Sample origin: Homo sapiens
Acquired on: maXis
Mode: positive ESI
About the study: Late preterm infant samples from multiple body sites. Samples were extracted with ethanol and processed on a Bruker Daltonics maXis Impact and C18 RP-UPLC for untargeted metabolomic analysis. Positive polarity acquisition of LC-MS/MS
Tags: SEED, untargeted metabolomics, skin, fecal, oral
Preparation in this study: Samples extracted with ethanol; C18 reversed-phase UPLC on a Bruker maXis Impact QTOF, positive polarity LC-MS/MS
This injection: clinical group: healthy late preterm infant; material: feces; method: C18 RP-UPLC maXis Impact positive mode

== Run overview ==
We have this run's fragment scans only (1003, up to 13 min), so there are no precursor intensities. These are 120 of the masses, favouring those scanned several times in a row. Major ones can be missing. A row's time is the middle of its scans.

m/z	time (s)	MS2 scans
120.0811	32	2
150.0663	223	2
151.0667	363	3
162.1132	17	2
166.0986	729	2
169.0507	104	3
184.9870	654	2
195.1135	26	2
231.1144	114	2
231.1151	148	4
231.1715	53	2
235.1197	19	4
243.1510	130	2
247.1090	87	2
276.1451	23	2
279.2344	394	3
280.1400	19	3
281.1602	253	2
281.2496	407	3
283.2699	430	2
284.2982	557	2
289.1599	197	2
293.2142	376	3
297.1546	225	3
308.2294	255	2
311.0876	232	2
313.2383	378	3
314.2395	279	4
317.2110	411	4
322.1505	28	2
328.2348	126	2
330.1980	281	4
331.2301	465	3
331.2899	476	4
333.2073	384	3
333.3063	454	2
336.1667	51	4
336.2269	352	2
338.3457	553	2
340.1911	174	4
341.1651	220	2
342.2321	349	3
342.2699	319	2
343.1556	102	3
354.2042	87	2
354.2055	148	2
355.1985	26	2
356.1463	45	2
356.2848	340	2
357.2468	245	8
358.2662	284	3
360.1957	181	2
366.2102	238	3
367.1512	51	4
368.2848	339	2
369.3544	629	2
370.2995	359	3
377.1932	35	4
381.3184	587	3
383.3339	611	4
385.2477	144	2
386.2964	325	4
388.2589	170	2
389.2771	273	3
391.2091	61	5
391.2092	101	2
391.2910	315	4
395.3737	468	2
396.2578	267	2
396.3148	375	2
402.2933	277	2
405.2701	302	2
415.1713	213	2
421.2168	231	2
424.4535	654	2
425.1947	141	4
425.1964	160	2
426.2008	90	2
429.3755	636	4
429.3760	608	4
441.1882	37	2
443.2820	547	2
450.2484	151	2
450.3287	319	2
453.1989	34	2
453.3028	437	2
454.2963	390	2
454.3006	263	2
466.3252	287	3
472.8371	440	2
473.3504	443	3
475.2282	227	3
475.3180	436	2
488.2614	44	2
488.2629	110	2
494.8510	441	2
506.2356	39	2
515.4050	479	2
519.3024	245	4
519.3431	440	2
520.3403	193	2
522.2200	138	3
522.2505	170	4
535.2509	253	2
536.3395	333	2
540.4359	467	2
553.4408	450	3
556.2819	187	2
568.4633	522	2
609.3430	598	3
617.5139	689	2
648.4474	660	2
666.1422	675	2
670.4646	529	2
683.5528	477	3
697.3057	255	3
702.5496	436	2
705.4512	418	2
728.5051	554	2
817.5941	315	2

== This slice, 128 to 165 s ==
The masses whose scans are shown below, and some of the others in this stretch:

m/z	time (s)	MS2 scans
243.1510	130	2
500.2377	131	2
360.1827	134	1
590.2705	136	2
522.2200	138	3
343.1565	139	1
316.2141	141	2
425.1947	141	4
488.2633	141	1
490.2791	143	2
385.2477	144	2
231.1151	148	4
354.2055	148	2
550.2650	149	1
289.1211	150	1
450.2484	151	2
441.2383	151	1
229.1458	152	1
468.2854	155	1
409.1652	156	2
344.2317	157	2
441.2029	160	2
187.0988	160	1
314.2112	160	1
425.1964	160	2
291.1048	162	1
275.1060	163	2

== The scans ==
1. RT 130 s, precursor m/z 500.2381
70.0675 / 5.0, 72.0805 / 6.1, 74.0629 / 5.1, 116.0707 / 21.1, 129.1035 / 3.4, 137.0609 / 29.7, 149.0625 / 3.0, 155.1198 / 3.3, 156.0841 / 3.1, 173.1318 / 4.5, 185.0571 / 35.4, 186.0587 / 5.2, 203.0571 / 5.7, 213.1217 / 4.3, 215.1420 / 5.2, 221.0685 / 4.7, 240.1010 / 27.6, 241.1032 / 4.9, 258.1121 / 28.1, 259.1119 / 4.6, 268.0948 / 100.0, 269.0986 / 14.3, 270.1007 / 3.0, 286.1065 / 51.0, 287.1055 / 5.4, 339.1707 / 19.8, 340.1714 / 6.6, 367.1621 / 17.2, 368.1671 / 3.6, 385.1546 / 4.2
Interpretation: Low-mass fragments fit 137.0609 C8H9O2+, 116.0707 C5H10NO2+, 72.0805 C4H10N+.

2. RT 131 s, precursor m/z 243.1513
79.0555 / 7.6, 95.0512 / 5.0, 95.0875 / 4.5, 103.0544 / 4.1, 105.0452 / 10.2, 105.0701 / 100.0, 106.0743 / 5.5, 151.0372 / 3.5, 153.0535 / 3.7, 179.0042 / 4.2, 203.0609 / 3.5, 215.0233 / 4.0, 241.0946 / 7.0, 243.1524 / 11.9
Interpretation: Ranked ion formulas (unconfirmed): C15H19N2O+, score 0.78. The first would be C15H18N2O as [M+H]+. If C15H19N2O+: assigned ions: 105.0701 C8H9+, 105.0452 C6H5N2+, 103.0544 C8H7+, 79.0555 C6H7+.

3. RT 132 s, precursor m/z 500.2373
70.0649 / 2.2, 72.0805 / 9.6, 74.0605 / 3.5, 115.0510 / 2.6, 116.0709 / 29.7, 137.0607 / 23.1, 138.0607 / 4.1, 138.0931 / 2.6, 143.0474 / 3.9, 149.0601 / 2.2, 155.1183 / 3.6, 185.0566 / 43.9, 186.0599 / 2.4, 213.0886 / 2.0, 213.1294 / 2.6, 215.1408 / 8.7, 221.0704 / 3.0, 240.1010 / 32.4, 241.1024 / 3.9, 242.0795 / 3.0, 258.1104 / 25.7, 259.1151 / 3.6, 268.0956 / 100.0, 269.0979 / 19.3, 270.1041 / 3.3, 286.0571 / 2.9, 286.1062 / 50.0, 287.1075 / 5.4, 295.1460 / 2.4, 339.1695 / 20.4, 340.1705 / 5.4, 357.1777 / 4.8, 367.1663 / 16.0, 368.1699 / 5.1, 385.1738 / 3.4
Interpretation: Low-mass fragments fit 116.0709 C5H10NO2+, 72.0805 C4H10N+.

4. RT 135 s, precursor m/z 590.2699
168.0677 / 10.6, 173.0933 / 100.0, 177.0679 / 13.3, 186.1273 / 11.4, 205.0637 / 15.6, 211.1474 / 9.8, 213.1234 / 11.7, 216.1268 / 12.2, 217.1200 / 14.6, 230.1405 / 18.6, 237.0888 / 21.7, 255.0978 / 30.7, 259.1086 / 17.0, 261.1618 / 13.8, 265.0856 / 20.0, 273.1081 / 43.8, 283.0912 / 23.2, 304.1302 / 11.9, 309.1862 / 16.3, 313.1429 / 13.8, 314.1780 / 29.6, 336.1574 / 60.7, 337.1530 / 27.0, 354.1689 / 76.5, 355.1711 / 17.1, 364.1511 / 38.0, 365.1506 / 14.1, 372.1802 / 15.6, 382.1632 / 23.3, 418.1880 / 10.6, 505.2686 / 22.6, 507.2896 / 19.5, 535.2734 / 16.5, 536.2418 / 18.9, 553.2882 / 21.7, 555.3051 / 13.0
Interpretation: Low-mass fragments fit 173.0933 C7H13N2O3+.

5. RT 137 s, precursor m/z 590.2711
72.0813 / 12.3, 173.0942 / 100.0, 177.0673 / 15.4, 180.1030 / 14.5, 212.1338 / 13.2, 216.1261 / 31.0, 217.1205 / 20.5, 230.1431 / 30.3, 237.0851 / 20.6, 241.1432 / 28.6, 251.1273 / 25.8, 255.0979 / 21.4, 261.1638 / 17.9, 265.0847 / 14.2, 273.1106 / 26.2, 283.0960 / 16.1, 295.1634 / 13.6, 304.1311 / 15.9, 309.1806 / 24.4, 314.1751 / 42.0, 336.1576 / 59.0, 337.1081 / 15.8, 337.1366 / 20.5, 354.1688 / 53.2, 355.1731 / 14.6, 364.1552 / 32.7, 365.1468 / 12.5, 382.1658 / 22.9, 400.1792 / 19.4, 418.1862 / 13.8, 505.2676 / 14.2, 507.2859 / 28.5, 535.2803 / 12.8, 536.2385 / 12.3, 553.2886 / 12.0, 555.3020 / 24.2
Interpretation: Losses from the precursor: 3 H2O to 536.2385. Low-mass fragments fit 72.0813 C4H10N+.

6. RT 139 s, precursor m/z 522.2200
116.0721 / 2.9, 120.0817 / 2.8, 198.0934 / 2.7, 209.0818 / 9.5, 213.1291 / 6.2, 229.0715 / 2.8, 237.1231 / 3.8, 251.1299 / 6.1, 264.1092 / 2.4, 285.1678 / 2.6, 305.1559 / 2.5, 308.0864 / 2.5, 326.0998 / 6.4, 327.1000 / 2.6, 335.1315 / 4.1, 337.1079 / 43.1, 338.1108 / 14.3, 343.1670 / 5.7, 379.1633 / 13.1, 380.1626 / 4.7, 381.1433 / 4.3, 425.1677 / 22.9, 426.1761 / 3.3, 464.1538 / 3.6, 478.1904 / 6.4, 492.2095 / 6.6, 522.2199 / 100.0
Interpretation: Losses from the precursor: CH2O to 492.2095. Low-mass fragments fit 120.0817 C8H10N+.

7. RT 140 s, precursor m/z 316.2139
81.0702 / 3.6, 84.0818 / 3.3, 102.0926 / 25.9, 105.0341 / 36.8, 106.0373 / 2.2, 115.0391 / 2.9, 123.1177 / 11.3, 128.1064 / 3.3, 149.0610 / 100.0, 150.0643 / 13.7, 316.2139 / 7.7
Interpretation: Likely formula C16H29NO5 ([M+H]+, ion C16H30NO5+). This scan alone may not settle the call. (p = 0.85).
Peak assignments:
316.2139: precursor
149.0610: C9H9O2+
123.1177: C9H15+
105.0341: C7H5O+
102.0926: C5H12NO+
Possible structures for C16H29NO5 [M+H]+ (probability):
COC(=O)CCC(=O)OCCN1C(C)(C)CC(O)CC1(C)C 9%
CC1(C)CC(OC(=O)CCCC(=O)O)CC(C)(C)N1CCO (in silico) 3%
none of these 88%

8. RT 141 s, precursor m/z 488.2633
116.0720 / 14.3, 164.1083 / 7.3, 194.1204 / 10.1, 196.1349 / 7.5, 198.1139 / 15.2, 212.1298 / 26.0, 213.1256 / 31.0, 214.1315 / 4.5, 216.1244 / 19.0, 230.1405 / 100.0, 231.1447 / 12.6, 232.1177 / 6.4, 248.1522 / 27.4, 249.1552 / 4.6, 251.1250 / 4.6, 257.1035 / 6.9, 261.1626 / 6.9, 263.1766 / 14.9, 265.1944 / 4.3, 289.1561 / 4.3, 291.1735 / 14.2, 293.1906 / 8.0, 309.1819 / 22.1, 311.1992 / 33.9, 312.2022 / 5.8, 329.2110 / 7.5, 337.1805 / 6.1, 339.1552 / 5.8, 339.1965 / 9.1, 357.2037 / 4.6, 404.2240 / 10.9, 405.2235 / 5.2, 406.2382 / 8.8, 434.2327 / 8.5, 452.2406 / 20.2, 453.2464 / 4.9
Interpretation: Likely formula C22H37N3O9 ([M+H]+, ion C22H38N3O9+). (p = 0.83).
Peak assignments:
452.2406: C22H34N3O7+ (2 H2O lost)
434.2327: C22H32N3O6+ (3 H2O lost)
357.2037: C17H29N2O6+
311.1992: C16H27N2O4+
309.1819: C16H25N2O4+
291.1735: C19H21N3+•
263.1766: C15H23N2O2+
257.1035: C12H17O6+
251.1250: C9H19N2O6+
230.1405: C11H20NO4+
216.1244: C10H18NO4+
213.1256: C10H17N2O3+
212.1298: C11H18NO3+
198.1139: C10H16NO3+
196.1349: C11H18NO2+
164.1083: C10H14NO+
116.0720: C5H10NO2+
Possible structures for C22H37N3O9 [M+H]+ (probability):
CC(C)CC(NCC(=O)C(O)C(O)C(O)CO)C(=O)N1CCCC1C(=O)N1CCCC1C(=O)O (in silico) 11%
CCC(C)C(NCC(=O)C(O)C(O)C(O)CO)C(=O)N1CCCC1C(=O)N1CCCC1C(=O)O (in silico) 5%
none of these 84%

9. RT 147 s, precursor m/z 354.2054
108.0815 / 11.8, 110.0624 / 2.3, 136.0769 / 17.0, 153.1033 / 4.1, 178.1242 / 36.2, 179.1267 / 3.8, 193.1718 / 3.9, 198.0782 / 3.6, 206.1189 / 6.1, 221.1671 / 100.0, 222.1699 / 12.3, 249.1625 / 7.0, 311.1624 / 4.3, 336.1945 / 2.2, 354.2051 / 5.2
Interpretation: Tentative composition C17H28N3O5+. (p = 0.73).
Peak assignments:
354.2051: precursor
311.1624: C15H23N2O5+ (C2H5N lost)
221.1671: C13H21N2O+
206.1189: C12H16NO2+
178.1242: C11H16NO+
153.1033: C8H13N2O+
136.0769: C8H10NO+
108.0815: C7H10N+

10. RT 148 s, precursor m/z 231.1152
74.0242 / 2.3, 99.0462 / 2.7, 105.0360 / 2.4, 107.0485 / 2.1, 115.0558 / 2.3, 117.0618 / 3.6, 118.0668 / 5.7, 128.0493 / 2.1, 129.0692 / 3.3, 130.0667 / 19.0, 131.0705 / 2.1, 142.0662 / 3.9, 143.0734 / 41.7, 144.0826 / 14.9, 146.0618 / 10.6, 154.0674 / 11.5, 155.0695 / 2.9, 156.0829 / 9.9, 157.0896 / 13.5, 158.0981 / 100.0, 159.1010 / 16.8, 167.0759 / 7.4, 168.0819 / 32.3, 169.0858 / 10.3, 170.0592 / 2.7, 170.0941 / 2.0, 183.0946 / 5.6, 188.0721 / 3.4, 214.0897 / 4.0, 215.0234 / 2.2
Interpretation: Likely Tetrahydroharman-3-carboxylic acid, CC1NC(C(=O)O)Cc2c1[nH]c1ccccc21 (C13H14N2O2, [M+H]+). (p = 0.86). Class: Harmala alkaloids.
Peak assignments:
168.0819: C12H10N+ (CH5NO2 lost)
158.0981: C11H12N+ (C2H3NO2 lost)
157.0896: C11H11N+•
146.0618: C9H8NO+ (C4H7NO lost)
144.0826: C10H10N+ (C3H5NO2 lost)
143.0734: C10H9N+•
130.0667: C9H8N+ indolylmethyl (quinolinium)
118.0668: C8H8N+
Possible structures for C13H14N2O2 [M+H]+ (probability):
Tetrahydroharman-3-carboxylic acid, CC1NC(C(=O)O)Cc2c1[nH]c1ccccc21 86%
none of these 14%

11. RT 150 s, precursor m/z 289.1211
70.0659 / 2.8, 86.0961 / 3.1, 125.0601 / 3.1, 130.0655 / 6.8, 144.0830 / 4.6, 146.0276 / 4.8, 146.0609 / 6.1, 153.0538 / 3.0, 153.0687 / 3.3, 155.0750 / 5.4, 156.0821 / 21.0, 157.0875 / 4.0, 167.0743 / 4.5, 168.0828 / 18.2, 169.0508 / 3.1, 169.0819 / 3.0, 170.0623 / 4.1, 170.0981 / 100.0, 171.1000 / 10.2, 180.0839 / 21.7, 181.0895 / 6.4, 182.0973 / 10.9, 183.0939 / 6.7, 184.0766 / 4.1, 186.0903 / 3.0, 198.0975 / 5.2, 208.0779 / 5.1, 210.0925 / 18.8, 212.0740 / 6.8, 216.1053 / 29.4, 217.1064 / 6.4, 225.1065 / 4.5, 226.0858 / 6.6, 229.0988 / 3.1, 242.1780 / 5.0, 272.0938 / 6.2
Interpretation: Ranked ion formulas (unconfirmed): C15H17N2O4+, score 0.72. The first would be C15H16N2O4 as [M+H]+. If C15H17N2O4+: peaks explained: 272.0938 C15H14NO4+, 210.0925 C14H12NO+, 208.0779 C14H10NO+, 184.0766 C12H10NO+, 182.0973 C13H12N+, 170.0981 C12H12N+, 156.0821 C11H10N+, 146.0609 C9H8NO+, 130.0655 C9H8N+.

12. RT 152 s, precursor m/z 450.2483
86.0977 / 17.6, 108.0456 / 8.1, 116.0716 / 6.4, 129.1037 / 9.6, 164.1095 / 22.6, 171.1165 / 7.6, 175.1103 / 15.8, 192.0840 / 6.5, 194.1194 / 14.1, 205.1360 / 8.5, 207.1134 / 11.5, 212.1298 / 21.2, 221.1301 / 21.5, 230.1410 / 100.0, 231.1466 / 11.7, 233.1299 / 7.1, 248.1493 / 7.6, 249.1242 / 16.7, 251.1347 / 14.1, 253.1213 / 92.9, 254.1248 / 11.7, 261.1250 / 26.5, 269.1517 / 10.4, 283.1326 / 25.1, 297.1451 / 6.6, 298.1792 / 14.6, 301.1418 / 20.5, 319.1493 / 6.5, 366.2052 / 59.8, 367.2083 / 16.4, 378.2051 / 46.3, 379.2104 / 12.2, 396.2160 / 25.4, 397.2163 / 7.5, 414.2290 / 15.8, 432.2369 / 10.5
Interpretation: Probably not a sample metabolite as such: magnesium adduct ion, MgC18H39N4O5Cl+. (p = 0.74)

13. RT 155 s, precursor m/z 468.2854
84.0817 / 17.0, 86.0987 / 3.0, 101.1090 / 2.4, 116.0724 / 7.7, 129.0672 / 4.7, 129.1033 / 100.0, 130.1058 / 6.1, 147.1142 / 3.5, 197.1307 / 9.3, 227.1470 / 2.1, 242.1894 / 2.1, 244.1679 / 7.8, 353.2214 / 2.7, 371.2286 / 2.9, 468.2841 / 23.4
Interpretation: Low-mass fragments fit 129.1033 C6H13N2O+, 84.0817 C5H10N+. Commonly read as 84.0817 (lysine or pipecolate immonium), though other structures fit.

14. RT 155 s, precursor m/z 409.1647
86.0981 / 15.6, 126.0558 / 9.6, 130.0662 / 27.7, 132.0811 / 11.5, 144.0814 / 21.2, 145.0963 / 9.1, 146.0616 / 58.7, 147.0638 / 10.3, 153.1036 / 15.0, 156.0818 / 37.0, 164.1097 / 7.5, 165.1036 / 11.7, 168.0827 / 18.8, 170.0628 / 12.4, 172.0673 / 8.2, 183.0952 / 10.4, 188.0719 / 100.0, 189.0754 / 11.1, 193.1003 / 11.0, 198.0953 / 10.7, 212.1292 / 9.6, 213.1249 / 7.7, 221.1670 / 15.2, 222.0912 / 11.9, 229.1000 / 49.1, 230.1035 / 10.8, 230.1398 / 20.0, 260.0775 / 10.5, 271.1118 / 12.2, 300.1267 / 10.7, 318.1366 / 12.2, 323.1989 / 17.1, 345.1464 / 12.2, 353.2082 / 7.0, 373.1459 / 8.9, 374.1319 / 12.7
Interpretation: Losses from the precursor: CH2O2 + H2O to 345.1464, C6H12O6 to 229.1000. Low-mass fragments fit 165.1036 C9H13N2O+, 156.0818 C11H10N+, 153.1036 C8H13N2O+, 144.0814 C10H10N+, 132.0811 C9H10N+, 130.0662 C9H8N+, 126.0558 C6H8NO2+. Commonly read as 130.0662 (indole methylene), though other structures fit.

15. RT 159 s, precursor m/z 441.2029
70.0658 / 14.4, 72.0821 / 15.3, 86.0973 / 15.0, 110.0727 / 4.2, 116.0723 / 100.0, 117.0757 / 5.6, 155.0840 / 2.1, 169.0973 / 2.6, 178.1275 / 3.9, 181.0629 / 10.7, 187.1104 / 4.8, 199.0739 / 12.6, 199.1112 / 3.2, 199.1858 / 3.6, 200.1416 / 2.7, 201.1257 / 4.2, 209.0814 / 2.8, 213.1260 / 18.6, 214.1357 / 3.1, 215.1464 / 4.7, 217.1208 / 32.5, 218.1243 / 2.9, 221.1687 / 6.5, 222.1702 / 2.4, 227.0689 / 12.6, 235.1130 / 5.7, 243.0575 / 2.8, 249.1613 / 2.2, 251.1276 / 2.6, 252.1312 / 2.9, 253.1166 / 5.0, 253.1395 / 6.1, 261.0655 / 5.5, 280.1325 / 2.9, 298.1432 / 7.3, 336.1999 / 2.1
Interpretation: Low-mass fragments fit 86.0973 C5H12N+, 70.0658 C4H8N+.

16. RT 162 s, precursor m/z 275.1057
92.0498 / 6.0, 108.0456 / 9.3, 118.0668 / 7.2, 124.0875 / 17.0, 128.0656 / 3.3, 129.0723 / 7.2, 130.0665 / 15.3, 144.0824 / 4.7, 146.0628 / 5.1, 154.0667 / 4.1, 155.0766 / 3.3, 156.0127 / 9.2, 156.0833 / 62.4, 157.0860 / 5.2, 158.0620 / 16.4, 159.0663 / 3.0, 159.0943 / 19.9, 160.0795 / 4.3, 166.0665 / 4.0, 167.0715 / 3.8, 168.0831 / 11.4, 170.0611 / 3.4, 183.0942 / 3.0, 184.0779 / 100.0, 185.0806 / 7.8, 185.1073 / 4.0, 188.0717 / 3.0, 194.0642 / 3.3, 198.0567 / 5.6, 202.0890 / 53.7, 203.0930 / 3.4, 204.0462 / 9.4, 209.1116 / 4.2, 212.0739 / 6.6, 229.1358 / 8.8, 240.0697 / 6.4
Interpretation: Low-mass fragments fit 130.0665 C9H8N+, 108.0456 C6H6NO+, 92.0498 C6H6N+. Commonly read as 130.0665 (indole methylene), though other structures fit.

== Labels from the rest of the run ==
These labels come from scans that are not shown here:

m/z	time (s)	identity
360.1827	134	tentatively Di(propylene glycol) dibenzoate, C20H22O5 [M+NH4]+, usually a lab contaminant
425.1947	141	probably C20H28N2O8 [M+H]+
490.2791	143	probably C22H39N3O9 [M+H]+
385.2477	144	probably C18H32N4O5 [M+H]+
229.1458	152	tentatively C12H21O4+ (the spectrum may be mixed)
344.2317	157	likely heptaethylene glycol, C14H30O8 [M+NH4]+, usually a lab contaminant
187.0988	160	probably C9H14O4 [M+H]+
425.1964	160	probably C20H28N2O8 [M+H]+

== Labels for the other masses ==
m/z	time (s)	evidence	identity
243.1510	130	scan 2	unknown
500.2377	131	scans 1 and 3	unknown
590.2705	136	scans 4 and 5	unknown
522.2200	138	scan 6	unknown
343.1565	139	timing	probably [M+H]+ of the molecule that gives 360.1827 (tentatively Di(propylene glycol) dibenzoate), usually a lab contaminant
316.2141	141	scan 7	probably C16H29NO5 [M+H]+
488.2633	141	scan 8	probably C22H37N3O9 [M+H]+
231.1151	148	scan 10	likely Tetrahydroharman-3-carboxylic acid, C13H14N2O2 [M+H]+
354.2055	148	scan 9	tentatively C17H28N3O5+
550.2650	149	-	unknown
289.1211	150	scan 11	unknown
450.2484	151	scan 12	probably a magnesium adduct ion
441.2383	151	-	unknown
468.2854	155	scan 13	unknown
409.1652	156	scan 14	unknown
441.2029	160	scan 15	unknown
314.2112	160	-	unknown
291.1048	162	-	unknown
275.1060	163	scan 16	unknown

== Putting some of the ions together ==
- At 134 s, 2 masses probably come from one molecule, tentatively Di(propylene glycol) dibenzoate (C20H22O5), usually a lab contaminant: 360.1827 [M+NH4]+ and 343.1565 [M+H]+.